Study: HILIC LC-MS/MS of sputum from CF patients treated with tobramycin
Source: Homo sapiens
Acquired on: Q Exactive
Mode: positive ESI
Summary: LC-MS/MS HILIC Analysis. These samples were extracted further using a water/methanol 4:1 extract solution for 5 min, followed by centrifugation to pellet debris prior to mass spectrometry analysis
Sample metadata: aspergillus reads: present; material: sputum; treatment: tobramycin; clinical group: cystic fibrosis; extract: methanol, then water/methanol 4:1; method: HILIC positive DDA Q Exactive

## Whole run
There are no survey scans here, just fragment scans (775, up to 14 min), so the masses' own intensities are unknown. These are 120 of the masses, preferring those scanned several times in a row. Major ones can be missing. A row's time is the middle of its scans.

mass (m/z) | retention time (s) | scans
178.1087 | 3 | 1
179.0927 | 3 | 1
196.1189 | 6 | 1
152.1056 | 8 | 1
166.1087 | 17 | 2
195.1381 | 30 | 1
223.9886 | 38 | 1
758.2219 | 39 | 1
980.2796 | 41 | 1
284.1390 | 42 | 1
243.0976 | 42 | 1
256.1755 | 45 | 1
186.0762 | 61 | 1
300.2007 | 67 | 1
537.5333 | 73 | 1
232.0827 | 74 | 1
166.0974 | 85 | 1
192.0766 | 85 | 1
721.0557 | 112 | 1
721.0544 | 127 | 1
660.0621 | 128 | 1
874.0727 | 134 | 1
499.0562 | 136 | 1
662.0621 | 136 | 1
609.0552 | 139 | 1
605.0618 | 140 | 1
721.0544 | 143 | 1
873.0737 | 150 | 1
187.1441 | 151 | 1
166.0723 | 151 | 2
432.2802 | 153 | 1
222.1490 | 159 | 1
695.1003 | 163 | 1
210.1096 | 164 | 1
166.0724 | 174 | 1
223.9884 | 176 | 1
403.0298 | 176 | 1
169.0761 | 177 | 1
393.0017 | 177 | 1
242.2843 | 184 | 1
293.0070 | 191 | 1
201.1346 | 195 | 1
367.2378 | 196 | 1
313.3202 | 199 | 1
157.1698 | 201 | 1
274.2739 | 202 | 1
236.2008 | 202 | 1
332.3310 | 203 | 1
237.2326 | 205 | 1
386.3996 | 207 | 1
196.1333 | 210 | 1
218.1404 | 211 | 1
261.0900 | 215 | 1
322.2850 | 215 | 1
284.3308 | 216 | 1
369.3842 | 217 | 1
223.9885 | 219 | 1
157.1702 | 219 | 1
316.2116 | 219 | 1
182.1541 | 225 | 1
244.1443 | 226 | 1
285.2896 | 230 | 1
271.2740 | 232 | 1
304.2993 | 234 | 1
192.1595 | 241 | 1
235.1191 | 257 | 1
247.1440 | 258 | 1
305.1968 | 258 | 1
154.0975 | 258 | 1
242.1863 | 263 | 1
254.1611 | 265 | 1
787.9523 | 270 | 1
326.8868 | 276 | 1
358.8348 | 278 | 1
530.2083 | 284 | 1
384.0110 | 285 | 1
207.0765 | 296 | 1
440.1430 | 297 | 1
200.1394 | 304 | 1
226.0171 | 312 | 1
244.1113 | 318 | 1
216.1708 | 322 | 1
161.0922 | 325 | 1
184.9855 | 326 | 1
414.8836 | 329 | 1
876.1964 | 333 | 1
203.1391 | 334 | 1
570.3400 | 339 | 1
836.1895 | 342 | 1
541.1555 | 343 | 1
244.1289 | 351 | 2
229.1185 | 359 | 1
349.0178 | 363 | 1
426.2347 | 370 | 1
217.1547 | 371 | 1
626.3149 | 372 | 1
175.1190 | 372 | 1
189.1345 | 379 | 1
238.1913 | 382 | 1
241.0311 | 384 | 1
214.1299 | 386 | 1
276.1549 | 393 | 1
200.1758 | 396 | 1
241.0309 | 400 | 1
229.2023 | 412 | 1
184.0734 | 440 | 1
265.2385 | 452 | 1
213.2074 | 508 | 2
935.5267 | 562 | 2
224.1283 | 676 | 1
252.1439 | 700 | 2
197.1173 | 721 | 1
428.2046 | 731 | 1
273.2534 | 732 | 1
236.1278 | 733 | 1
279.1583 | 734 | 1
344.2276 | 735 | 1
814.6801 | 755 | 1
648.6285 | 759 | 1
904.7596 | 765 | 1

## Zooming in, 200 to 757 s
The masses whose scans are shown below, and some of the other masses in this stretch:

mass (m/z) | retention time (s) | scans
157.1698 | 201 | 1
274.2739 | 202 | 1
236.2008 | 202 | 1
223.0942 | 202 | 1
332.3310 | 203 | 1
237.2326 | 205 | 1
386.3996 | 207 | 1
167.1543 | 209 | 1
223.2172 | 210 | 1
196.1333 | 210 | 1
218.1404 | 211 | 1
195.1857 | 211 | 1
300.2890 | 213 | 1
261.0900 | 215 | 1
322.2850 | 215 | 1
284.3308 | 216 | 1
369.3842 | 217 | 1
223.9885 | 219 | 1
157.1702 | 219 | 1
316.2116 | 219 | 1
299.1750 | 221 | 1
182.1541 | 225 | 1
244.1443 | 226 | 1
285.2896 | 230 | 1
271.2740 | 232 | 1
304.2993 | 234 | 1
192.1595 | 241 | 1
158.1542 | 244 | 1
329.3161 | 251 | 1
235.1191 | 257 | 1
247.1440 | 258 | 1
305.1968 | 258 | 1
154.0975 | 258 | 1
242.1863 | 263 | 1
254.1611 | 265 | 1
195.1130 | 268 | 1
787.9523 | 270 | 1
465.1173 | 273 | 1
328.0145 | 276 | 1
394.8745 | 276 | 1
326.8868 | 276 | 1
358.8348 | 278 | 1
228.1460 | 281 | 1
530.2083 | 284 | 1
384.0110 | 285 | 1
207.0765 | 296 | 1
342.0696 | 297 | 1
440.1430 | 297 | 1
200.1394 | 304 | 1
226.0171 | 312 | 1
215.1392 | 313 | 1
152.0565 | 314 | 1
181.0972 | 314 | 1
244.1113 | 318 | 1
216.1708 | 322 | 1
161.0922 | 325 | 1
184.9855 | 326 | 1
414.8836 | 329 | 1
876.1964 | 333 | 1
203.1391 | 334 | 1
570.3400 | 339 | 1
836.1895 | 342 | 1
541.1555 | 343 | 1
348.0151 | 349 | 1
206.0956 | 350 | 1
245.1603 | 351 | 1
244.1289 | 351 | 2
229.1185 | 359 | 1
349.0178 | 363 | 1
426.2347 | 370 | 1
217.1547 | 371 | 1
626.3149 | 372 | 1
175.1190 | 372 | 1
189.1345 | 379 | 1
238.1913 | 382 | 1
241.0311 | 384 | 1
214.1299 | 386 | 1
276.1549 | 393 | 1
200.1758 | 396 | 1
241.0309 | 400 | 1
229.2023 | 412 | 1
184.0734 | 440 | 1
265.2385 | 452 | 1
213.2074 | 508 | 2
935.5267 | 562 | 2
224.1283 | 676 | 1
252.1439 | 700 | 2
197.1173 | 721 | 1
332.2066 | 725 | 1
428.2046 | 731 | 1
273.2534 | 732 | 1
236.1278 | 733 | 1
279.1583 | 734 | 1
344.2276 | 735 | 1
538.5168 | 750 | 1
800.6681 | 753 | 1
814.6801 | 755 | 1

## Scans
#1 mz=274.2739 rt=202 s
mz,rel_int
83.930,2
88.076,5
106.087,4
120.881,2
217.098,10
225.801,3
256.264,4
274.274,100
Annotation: Ion formula probably C16H36NO2+.

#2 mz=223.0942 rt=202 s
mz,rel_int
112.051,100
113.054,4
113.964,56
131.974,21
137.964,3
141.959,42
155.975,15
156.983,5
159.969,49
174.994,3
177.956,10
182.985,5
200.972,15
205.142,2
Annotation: Ion formula C8H11N6O2+; adduct and structure open. Some main peaks are unassigned, so the spectrum may be mixed.

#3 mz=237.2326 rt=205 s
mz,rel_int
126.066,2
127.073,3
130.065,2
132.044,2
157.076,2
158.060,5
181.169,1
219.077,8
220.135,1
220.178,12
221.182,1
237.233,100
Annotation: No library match. Formula: undetermined.

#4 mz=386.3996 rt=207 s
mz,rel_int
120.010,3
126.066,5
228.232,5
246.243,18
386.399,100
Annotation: C24H52NO2+; most likely C24H52NO2 as [M]+. No structure assigned. (p = 0.74). Likely class: Organonitrogen compounds.
Annotated peaks:
228.232 C14H30NO+
246.243 C14H32NO2+
386.399 C24H52NO2+ precursor
Ranked candidates for C24H52NO2 [M]+:
0.44 didecyl-bis(2-hydroxyethyl)azanium, CCCCCCCCCC[N+](CCO)(CCO)CCCCCCCCCC
0.10 didecyl-(2,3-dihydroxypropyl)-methylazanium, CCCCCCCCCC[N+](C)(CCCCCCCCCC)CC(O)CO
0.46 something else

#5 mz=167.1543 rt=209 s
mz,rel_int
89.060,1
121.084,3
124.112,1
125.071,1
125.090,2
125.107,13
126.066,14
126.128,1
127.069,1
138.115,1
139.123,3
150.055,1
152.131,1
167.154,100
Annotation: Ion formula C10H19N2+; adduct and structure open.

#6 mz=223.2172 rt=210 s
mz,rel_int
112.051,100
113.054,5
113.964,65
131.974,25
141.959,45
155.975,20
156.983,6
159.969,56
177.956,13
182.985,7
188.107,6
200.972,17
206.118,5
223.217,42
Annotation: Ion formula probably C14H27N2+. Another ion of the same compound would help confirm this. Some main peaks are unassigned, so the spectrum may be mixed.

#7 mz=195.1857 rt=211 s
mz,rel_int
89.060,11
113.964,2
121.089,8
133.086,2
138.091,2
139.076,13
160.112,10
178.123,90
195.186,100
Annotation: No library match. Formula: undetermined.

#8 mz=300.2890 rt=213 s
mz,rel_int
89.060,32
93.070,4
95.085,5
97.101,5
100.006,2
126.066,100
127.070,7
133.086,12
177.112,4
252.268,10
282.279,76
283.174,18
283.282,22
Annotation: C18H38NO2+; most likely C18H37NO2 as [M+H]+. No structure assigned.

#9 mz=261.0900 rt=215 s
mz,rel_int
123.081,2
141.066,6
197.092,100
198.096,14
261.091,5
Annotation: Ion formula probably C10H17N2O4S+. (p = 0.59).
Annotated peaks:
141.066 C6H9N2O2+
197.092 C9H13N2O3+ (CH4OS lost)
261.091 C10H17N2O4S+ precursor

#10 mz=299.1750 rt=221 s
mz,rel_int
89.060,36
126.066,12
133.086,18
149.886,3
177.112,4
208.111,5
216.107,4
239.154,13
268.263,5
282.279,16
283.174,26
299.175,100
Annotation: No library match. Formula: undetermined. Neutral losses: C2H4O2 to 239.154, C3H9NO2 to 208.111. By mass alone: 133.086 C6H13O3+, 89.060 C4H9O2+. Commonly read as 133.086 (polyethylene glycol unit), 89.060 (polyethylene glycol unit), though other structures fit.

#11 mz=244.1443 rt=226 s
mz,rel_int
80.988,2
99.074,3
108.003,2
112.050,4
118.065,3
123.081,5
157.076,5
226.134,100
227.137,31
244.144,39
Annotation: Ion formula probably C14H18N3O+. (p = 0.73).
Annotated peaks:
123.081 C8H11O+
157.076 C10H9N2+ (C4H9NO lost)
226.134 C14H16N3+ (H2O lost)
244.144 C14H18N3O+ precursor

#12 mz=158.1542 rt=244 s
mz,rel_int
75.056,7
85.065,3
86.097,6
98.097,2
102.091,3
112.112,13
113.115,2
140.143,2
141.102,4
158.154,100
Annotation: C9H20NO+; most likely C9H19NO as [M+H]+. No structure assigned. (p = 0.84).
Annotated peaks:
85.065 C5H9O+ (C4H11N lost)
86.097 C5H12N+ (C4H8O lost)
98.097 C6H12N+ (C3H8O lost)
102.091 C5H12NO+ (C4H8 lost)
112.112 C7H14N+ (C2H6O lost)
140.143 C9H18N+ (H2O lost)
158.154 C9H20NO+ precursor
Ranked candidates for C9H19NO [M+H]+:
0.17 2,2,6,6-Tetramethyl-4-piperidinol, CC1(C)CC(O)CC(C)(C)N1
0.83 something else

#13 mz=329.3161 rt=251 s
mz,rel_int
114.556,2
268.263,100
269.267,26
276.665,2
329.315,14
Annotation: [M+H]+ of C19H40N2O2; probably N,N-dimethyl-3-(tetradecanoylamino)propan-1-amine oxide, CCCCCCCCCCCCCC(=O)NCCC[N+](C)(C)[O-] or a near isomer. (p = 0.74).
Annotated peaks:
268.263 C17H34NO+ (C2H7NO lost)
329.315 C19H41N2O2+ precursor

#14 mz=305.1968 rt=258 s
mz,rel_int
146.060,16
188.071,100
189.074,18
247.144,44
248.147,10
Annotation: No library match. Ranked ion formulas (unconfirmed): C16H25N4O2+, score 0.28.

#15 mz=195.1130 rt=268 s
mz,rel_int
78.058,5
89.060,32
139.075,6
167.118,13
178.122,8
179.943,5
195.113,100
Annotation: C10H15N2O2+; most likely C10H14N2O2 as [M+H]+. No structure assigned. (p = 0.73).
Annotated peaks:
139.075 C8H11O2+ (C2H4N2 lost)
167.118 C9H15N2O+ (CO lost)
195.113 C10H15N2O2+ precursor
Ranked candidates for C10H14N2O2 [M+H]+:
0.11 O=C1C2CCCN2C(=O)C2CCCN12
0.89 something else

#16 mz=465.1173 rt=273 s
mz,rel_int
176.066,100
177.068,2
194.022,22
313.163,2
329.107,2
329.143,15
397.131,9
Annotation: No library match. Ranked ion formulas (unconfirmed): C20H26NaO9S+, score 0.08.

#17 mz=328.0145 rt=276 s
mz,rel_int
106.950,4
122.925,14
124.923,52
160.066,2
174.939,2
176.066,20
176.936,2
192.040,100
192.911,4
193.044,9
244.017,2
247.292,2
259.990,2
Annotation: Level 4: C11H13BrF3NO2 | [M+H]+.
Annotated peaks:
122.925 C2HBrF+
124.923 CH2BrO2+
192.040 C8H7F3O2+•

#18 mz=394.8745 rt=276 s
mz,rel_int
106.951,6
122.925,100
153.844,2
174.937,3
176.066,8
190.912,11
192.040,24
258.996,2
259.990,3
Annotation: Reads as inorganic or metal-containing ion. (p = 0.80)

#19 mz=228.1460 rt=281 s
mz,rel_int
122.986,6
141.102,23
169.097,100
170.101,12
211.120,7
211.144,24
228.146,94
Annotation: C9H18N5O2+; most likely C9H17N5O2 as [M+H]+. No structure assigned. (p = 0.89). Likely class: Carboxylic acids and derivatives.
Annotated peaks:
141.102 C7H13N2O+ (C2H5N3O lost)
169.097 C8H13N2O2+ (CH5N3 lost)
228.146 C9H18N5O2+ precursor
Ranked candidates for C9H17N5O2 [M+H]+:
0.13 CC1NC(=O)C(CCCNC(=N)N)NC1=O (in silico)
0.87 something else

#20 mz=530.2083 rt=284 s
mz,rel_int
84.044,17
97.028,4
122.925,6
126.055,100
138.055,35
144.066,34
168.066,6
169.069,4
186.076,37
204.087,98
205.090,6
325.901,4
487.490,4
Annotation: C20H36NO15+; most likely C20H35NO15 as [M+H]+. No structure assigned. (p = 0.96). Likely class: Organooxygen compounds.
Annotated peaks:
84.044 C4H6NO+
126.055 C6H8NO2+
138.055 C7H8NO2+
144.066 C6H10NO3+
168.066 C8H10NO3+
186.076 C8H12NO4+
204.087 C8H14NO5+
Ranked candidates for C20H35NO15 [M+H]+:
0.21 Glycan A-Trisaccharide, CC(=O)NC1C(OC2C(O)C(CO)OC(O)C2OC2OC(C)C(O)C(O)C2O)OC(CO)C(O)C1O
0.10 globo-H, CC(=O)NC1C(O)OC(CO)C(O)C1OC1OC(CO)C(O)C(O)C1OC1OC(C)C(O)C(O)C1O
0.05 Glycan Le-X Trisaccharide, CC(=O)NC1C(O)OC(CO)C(OC2OC(CO)C(O)C(O)C2O)C1OC1OC(C)C(O)C(O)C1O
0.04 Glycan Le-A Trisaccharide, CC(=O)NC1C(O)OC(CO)C(OC2OC(C)C(O)C(O)C2O)C1OC1OC(CO)C(O)C(O)C1O
0.60 something else

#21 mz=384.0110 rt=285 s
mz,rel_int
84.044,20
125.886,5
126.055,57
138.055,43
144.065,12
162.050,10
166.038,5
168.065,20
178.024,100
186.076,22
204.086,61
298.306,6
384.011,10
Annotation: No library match. Formula: undetermined. By mass alone: 144.065 C6H10NO3+, 138.055 C7H8NO2+, 126.055 C6H8NO2+, 84.044 C4H6NO+. Commonly read as 84.044 (glutamate or glutamine fragment), though other structures fit.

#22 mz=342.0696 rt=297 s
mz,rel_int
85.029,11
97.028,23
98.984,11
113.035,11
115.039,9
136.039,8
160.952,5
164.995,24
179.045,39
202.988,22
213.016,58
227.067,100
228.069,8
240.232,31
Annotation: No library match. Ranked ion formulas (unconfirmed): C9H17N3O9P+, score 0.29; C14H13N3NaO6+, score 0.12. By mass alone: 115.039 C5H7O3+, 113.035 C4H5N2O2+, 97.028 C5H5O2+, 85.029 C4H5O2+.

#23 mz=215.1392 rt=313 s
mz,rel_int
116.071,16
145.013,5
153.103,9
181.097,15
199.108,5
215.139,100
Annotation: C10H19N2O3+; most likely C10H18N2O3 as [M+H]+. No structure assigned. (p = 0.80). Likely class: Carboxylic acids and derivatives.
Annotated peaks:
116.071 C5H10NO2+ (C5H9NO lost)
153.103 C8H13N2O+ (C2H6O2 lost)
181.097 C9H13N2O2+
199.108 C9H15N2O3+ (CH4 lost)
215.139 C10H19N2O3+ precursor

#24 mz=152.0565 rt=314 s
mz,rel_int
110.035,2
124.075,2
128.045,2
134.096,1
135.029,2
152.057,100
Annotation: Ion formula C5H6N5O+; adduct and structure open.

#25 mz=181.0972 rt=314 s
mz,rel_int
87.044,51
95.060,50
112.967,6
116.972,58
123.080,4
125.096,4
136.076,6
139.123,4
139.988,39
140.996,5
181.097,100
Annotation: Ion formula C9H13N2O2+; adduct and structure open.

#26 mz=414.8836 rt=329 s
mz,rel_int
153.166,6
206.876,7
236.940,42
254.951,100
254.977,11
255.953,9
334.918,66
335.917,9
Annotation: Reads as inorganic or metal-containing ion. (p = 0.80)

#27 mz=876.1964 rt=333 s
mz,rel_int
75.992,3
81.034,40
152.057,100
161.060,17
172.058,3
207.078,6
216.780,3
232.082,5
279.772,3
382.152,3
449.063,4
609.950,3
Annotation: C30H40N9O18P2+; most likely C30H39N9O18P2 as [M+H]+. No structure assigned. (p = 0.82). Likely class: Pyrimidine nucleotides.
Annotated peaks:
81.034 C5H5O+
152.057 C5H6N5O+
Ranked candidates for C30H39N9O18P2 [M+H]+:
0.16 Cc1cn(C2CC(OP(=O)(O)OCC3OC(n4cc(C)c(=O)[nH]c4=O)CC3OP(=O)(O)OCC3OC(n4cnc5c(=O)[nH]c(N)nc54)CC3O)C(CO)O2)c(=O)[nH]c1=O
0.12 Cc1cn(C2CC(O)C(COP(=O)(O)OC3CC(n4cnc5c(=O)[nH]c(N)nc54)OC3COP(=O)(O)OC3CC(n4cc(C)c(=O)[nH]c4=O)OC3CO)O2)c(=O)[nH]c1=O
0.03 Cc1cn(C2CC(O)C(COP(=O)(O)OC3CC(n4cc(C)c(=O)[nH]c4=O)OC3COP(=O)(O)OC3CC(n4cnc5c(=O)[nH]c(N)nc54)OC3CO)O2)c(=O)[nH]c1=O (in silico)
0.69 something else

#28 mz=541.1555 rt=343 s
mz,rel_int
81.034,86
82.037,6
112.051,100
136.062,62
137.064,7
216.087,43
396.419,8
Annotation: C19H26N8O9P+; most likely C19H25N8O9P as [M+H]+. No structure assigned. (p = 0.87). Likely class: Pyrimidine nucleotides.
Annotated peaks:
81.034 C5H5O+
112.051 C4H6N3O+
136.062 C5H6N5+
Ranked candidates for C19H25N8O9P [M+H]+:
0.07 dCpdA, N=c1ccn(C2CC(OP(=O)(O)OCC3OC(n4cnc5c(N)ncnc54)CC3O)C(CO)O2)c(O)n1
0.05 dApdC, Nc1ccn(C2CC(O)C(COP(=O)(O)OC3CC(n4cnc5c(N)ncnc54)OC3CO)O2)c(=O)n1
0.04 Nc1ccn(C2CC(O)C(COP(=O)(O)OCC3OC(n4cnc5c(N)ncnc54)CC3O)O2)c(=O)n1
0.84 something else

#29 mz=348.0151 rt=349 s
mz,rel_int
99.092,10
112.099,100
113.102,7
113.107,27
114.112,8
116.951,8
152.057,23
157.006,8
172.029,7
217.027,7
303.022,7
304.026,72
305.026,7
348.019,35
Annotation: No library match. Formula: undetermined. Neutral losses: CO2 to 304.026. By mass alone: 113.107 C6H13N2+, 99.092 C5H11N2+.

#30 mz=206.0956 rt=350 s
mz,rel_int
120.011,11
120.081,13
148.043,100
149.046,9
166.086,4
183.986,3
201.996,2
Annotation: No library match. Ranked ion formulas (unconfirmed): C7H16N3O2S+, score 0.24.

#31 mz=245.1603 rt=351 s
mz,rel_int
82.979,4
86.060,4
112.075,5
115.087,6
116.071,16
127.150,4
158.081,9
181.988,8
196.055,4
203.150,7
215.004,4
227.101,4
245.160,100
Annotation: C10H21N4O3+; most likely C10H20N4O3 as [M+H]+. No structure assigned. This scan alone may not settle the call. (p = 0.81).
Annotated peaks:
86.060 C4H8NO+
115.087 C5H11N2O+
116.071 C5H10NO2+
158.081 C7H12NO3+ (C3H9N3 lost)
203.150 C8H19N4O2+ (C2H2O lost)
245.160 C10H21N4O3+ precursor
Ranked candidates for C10H20N4O3 [M+H]+:
0.09 CC(=O)NC(CCCNC(=N)N(C)C)C(=O)O (in silico)
0.06 CCNC(N)=NCCCC(NC(C)=O)C(=O)O
0.03 CN=C(NC)NCCCC(NC(C)=O)C(=O)O (in silico)
0.82 something else

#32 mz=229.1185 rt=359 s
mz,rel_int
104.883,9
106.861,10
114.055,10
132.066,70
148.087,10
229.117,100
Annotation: C10H17N2O4+; most likely C10H16N2O4 as [M+H]+. No structure assigned. (p = 0.82). Likely class: Carboxylic acids and derivatives.
Annotated peaks:
114.055 C5H8NO2+
132.066 C5H10NO3+ (C5H7NO lost)
229.117 C10H17N2O4+ precursor

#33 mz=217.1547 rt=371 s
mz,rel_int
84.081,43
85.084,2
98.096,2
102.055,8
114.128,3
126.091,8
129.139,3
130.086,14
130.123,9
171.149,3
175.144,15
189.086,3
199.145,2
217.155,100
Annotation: Tentatively N2-acetyl,N6,N6-dimethyllysine, CC(=O)NC(CCCCN(C)C)C(=O)O (C10H20N2O3, [M+H]+). (p = 0.67).
Annotated peaks:
84.081 C5H10N+
98.096 C6H12N+
102.055 C4H8NO2+
114.128 C7H16N+
126.091 C7H12NO+ (C3H9NO2 lost)
129.139 C7H17N2+ (C3H4O3 lost)
130.086 C6H12NO2+ (C4H9NO lost)
130.123 C7H16NO+ (C3H5NO2 lost)
171.149 C9H19N2O+ (CH2O2 lost)
175.144 C8H19N2O2+ (C2H2O lost)
199.145 C10H19N2O2+ (H2O lost)
217.155 C10H21N2O3+ precursor
Ranked candidates for C10H20N2O3 [M+H]+:
0.67 N2-acetyl,N6,N6-dimethyllysine, CC(=O)NC(CCCCN(C)C)C(=O)O
0.33 something else

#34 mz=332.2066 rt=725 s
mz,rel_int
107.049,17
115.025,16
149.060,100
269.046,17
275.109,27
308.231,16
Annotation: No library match. Ranked ion formulas (unconfirmed): C16H30NO6+, score 0.35.

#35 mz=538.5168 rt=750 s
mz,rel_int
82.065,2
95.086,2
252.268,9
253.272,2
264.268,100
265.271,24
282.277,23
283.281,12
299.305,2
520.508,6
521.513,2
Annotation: Tentatively the lipid Cer 34:1;O2 (C34H67NO3, [M+H]+). (p = 0.54).
Annotated peaks:
252.268 C17H34N+
264.268 C18H34N+
520.508 C34H66NO2+ (H2O lost)

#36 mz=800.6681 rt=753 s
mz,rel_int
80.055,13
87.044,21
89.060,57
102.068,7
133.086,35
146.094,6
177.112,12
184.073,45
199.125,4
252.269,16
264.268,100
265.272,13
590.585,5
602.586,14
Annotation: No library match. Formula: undetermined. By mass alone: 133.086 C6H13O3+, 89.060 C4H9O2+, 87.044 C4H7O2+. Commonly read as 133.086 (polyethylene glycol unit), 89.060 (polyethylene glycol unit), though other structures fit.

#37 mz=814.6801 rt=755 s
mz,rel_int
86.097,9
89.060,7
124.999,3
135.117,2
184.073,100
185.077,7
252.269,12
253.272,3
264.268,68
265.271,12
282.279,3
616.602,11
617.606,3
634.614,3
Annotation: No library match. Formula: undetermined. By mass alone: 89.060 C4H9O2+, 86.097 C5H12N+.

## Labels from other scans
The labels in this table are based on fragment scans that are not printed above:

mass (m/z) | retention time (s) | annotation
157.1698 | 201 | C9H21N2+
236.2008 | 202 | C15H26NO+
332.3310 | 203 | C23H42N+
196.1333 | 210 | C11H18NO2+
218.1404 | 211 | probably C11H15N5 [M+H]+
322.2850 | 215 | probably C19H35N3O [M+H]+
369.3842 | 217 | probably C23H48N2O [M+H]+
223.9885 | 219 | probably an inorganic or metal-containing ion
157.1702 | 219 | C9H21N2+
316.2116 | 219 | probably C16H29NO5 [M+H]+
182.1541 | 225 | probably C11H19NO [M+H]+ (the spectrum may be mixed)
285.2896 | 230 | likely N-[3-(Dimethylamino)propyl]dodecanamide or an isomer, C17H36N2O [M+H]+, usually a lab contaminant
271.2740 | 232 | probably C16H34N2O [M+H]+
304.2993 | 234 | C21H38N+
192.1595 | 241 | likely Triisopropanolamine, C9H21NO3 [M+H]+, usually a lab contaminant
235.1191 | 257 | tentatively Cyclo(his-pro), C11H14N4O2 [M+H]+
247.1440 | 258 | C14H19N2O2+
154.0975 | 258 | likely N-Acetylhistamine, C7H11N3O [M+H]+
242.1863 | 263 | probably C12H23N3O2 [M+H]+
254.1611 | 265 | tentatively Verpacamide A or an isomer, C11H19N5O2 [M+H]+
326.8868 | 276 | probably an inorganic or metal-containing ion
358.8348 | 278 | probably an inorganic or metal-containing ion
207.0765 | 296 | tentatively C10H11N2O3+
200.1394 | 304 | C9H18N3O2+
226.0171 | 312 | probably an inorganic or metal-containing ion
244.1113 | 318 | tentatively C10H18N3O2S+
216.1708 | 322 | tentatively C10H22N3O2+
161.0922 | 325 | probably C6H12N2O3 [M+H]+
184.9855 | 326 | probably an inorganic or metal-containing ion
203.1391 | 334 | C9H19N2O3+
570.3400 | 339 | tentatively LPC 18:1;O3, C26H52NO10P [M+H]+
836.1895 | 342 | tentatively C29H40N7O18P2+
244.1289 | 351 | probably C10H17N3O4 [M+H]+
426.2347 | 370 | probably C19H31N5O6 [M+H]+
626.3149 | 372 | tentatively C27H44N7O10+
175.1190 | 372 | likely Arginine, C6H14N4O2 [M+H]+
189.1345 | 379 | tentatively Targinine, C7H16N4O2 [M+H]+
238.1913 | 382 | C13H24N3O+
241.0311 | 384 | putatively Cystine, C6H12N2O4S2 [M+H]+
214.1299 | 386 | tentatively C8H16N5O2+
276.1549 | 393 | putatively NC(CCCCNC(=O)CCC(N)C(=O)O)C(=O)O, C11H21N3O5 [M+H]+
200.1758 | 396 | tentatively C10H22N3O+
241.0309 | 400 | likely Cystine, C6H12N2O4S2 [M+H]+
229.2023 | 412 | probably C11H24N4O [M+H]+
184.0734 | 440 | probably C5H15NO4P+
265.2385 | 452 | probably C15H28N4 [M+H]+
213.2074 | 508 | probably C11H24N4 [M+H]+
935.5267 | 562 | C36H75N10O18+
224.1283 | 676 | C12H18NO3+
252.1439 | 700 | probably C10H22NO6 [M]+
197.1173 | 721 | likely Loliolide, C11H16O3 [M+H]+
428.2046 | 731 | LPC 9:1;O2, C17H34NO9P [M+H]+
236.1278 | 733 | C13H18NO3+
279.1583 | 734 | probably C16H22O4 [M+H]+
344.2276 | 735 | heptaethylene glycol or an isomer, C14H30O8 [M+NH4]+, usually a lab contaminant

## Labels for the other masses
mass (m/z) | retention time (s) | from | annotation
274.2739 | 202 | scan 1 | tentatively C16H36NO2+
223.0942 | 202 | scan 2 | probably C8H11N6O2+ (the spectrum may be mixed)
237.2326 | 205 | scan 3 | unlabelled
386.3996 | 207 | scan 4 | probably C24H52NO2 [M]+
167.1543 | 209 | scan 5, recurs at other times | probably C10H19N2+ (perhaps background, or a peak's tail)
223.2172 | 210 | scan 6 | tentatively C14H27N2+ (the spectrum may be mixed)
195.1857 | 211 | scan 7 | unlabelled
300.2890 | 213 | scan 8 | probably C18H37NO2 [M+H]+
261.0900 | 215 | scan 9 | tentatively C10H17N2O4S+
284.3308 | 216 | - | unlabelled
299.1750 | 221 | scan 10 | unlabelled
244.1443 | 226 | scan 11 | tentatively C14H18N3O+
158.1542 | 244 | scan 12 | probably C9H19NO [M+H]+
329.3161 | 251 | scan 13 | likely N,N-dimethyl-3-(tetradecanoylamino)propan-1-amine oxide or an isomer, C19H40N2O2 [M+H]+, usually a lab contaminant
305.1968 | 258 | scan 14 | unlabelled
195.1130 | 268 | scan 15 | probably C10H14N2O2 [M+H]+
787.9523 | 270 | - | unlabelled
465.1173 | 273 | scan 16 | unlabelled
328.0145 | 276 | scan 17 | probably C11H13BrF3NO2 [M+H]+
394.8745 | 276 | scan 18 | probably an inorganic or metal-containing ion
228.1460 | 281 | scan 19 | probably C9H17N5O2 [M+H]+
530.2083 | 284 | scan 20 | probably C20H35NO15 [M+H]+
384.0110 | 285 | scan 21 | unlabelled
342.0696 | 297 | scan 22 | unlabelled
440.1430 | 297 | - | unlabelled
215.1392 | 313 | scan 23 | probably C10H18N2O3 [M+H]+
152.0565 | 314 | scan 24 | probably C5H6N5O+
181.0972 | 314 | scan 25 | probably C9H13N2O2+
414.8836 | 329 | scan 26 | probably an inorganic or metal-containing ion
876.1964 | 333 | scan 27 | probably C30H39N9O18P2 [M+H]+
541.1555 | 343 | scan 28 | probably C19H25N8O9P [M+H]+
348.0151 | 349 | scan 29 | unlabelled
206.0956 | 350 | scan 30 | unlabelled
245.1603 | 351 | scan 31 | probably C10H20N4O3 [M+H]+
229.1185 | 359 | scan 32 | probably C10H16N2O4 [M+H]+
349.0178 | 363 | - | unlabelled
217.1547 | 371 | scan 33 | tentatively N2-acetyl,N6,N6-dimethyllysine, C10H20N2O3 [M+H]+
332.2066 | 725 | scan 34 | unlabelled
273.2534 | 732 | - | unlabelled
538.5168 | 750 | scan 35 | tentatively Cer 34:1;O2, C34H67NO3 [M+H]+
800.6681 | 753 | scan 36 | unlabelled
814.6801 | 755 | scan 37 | unlabelled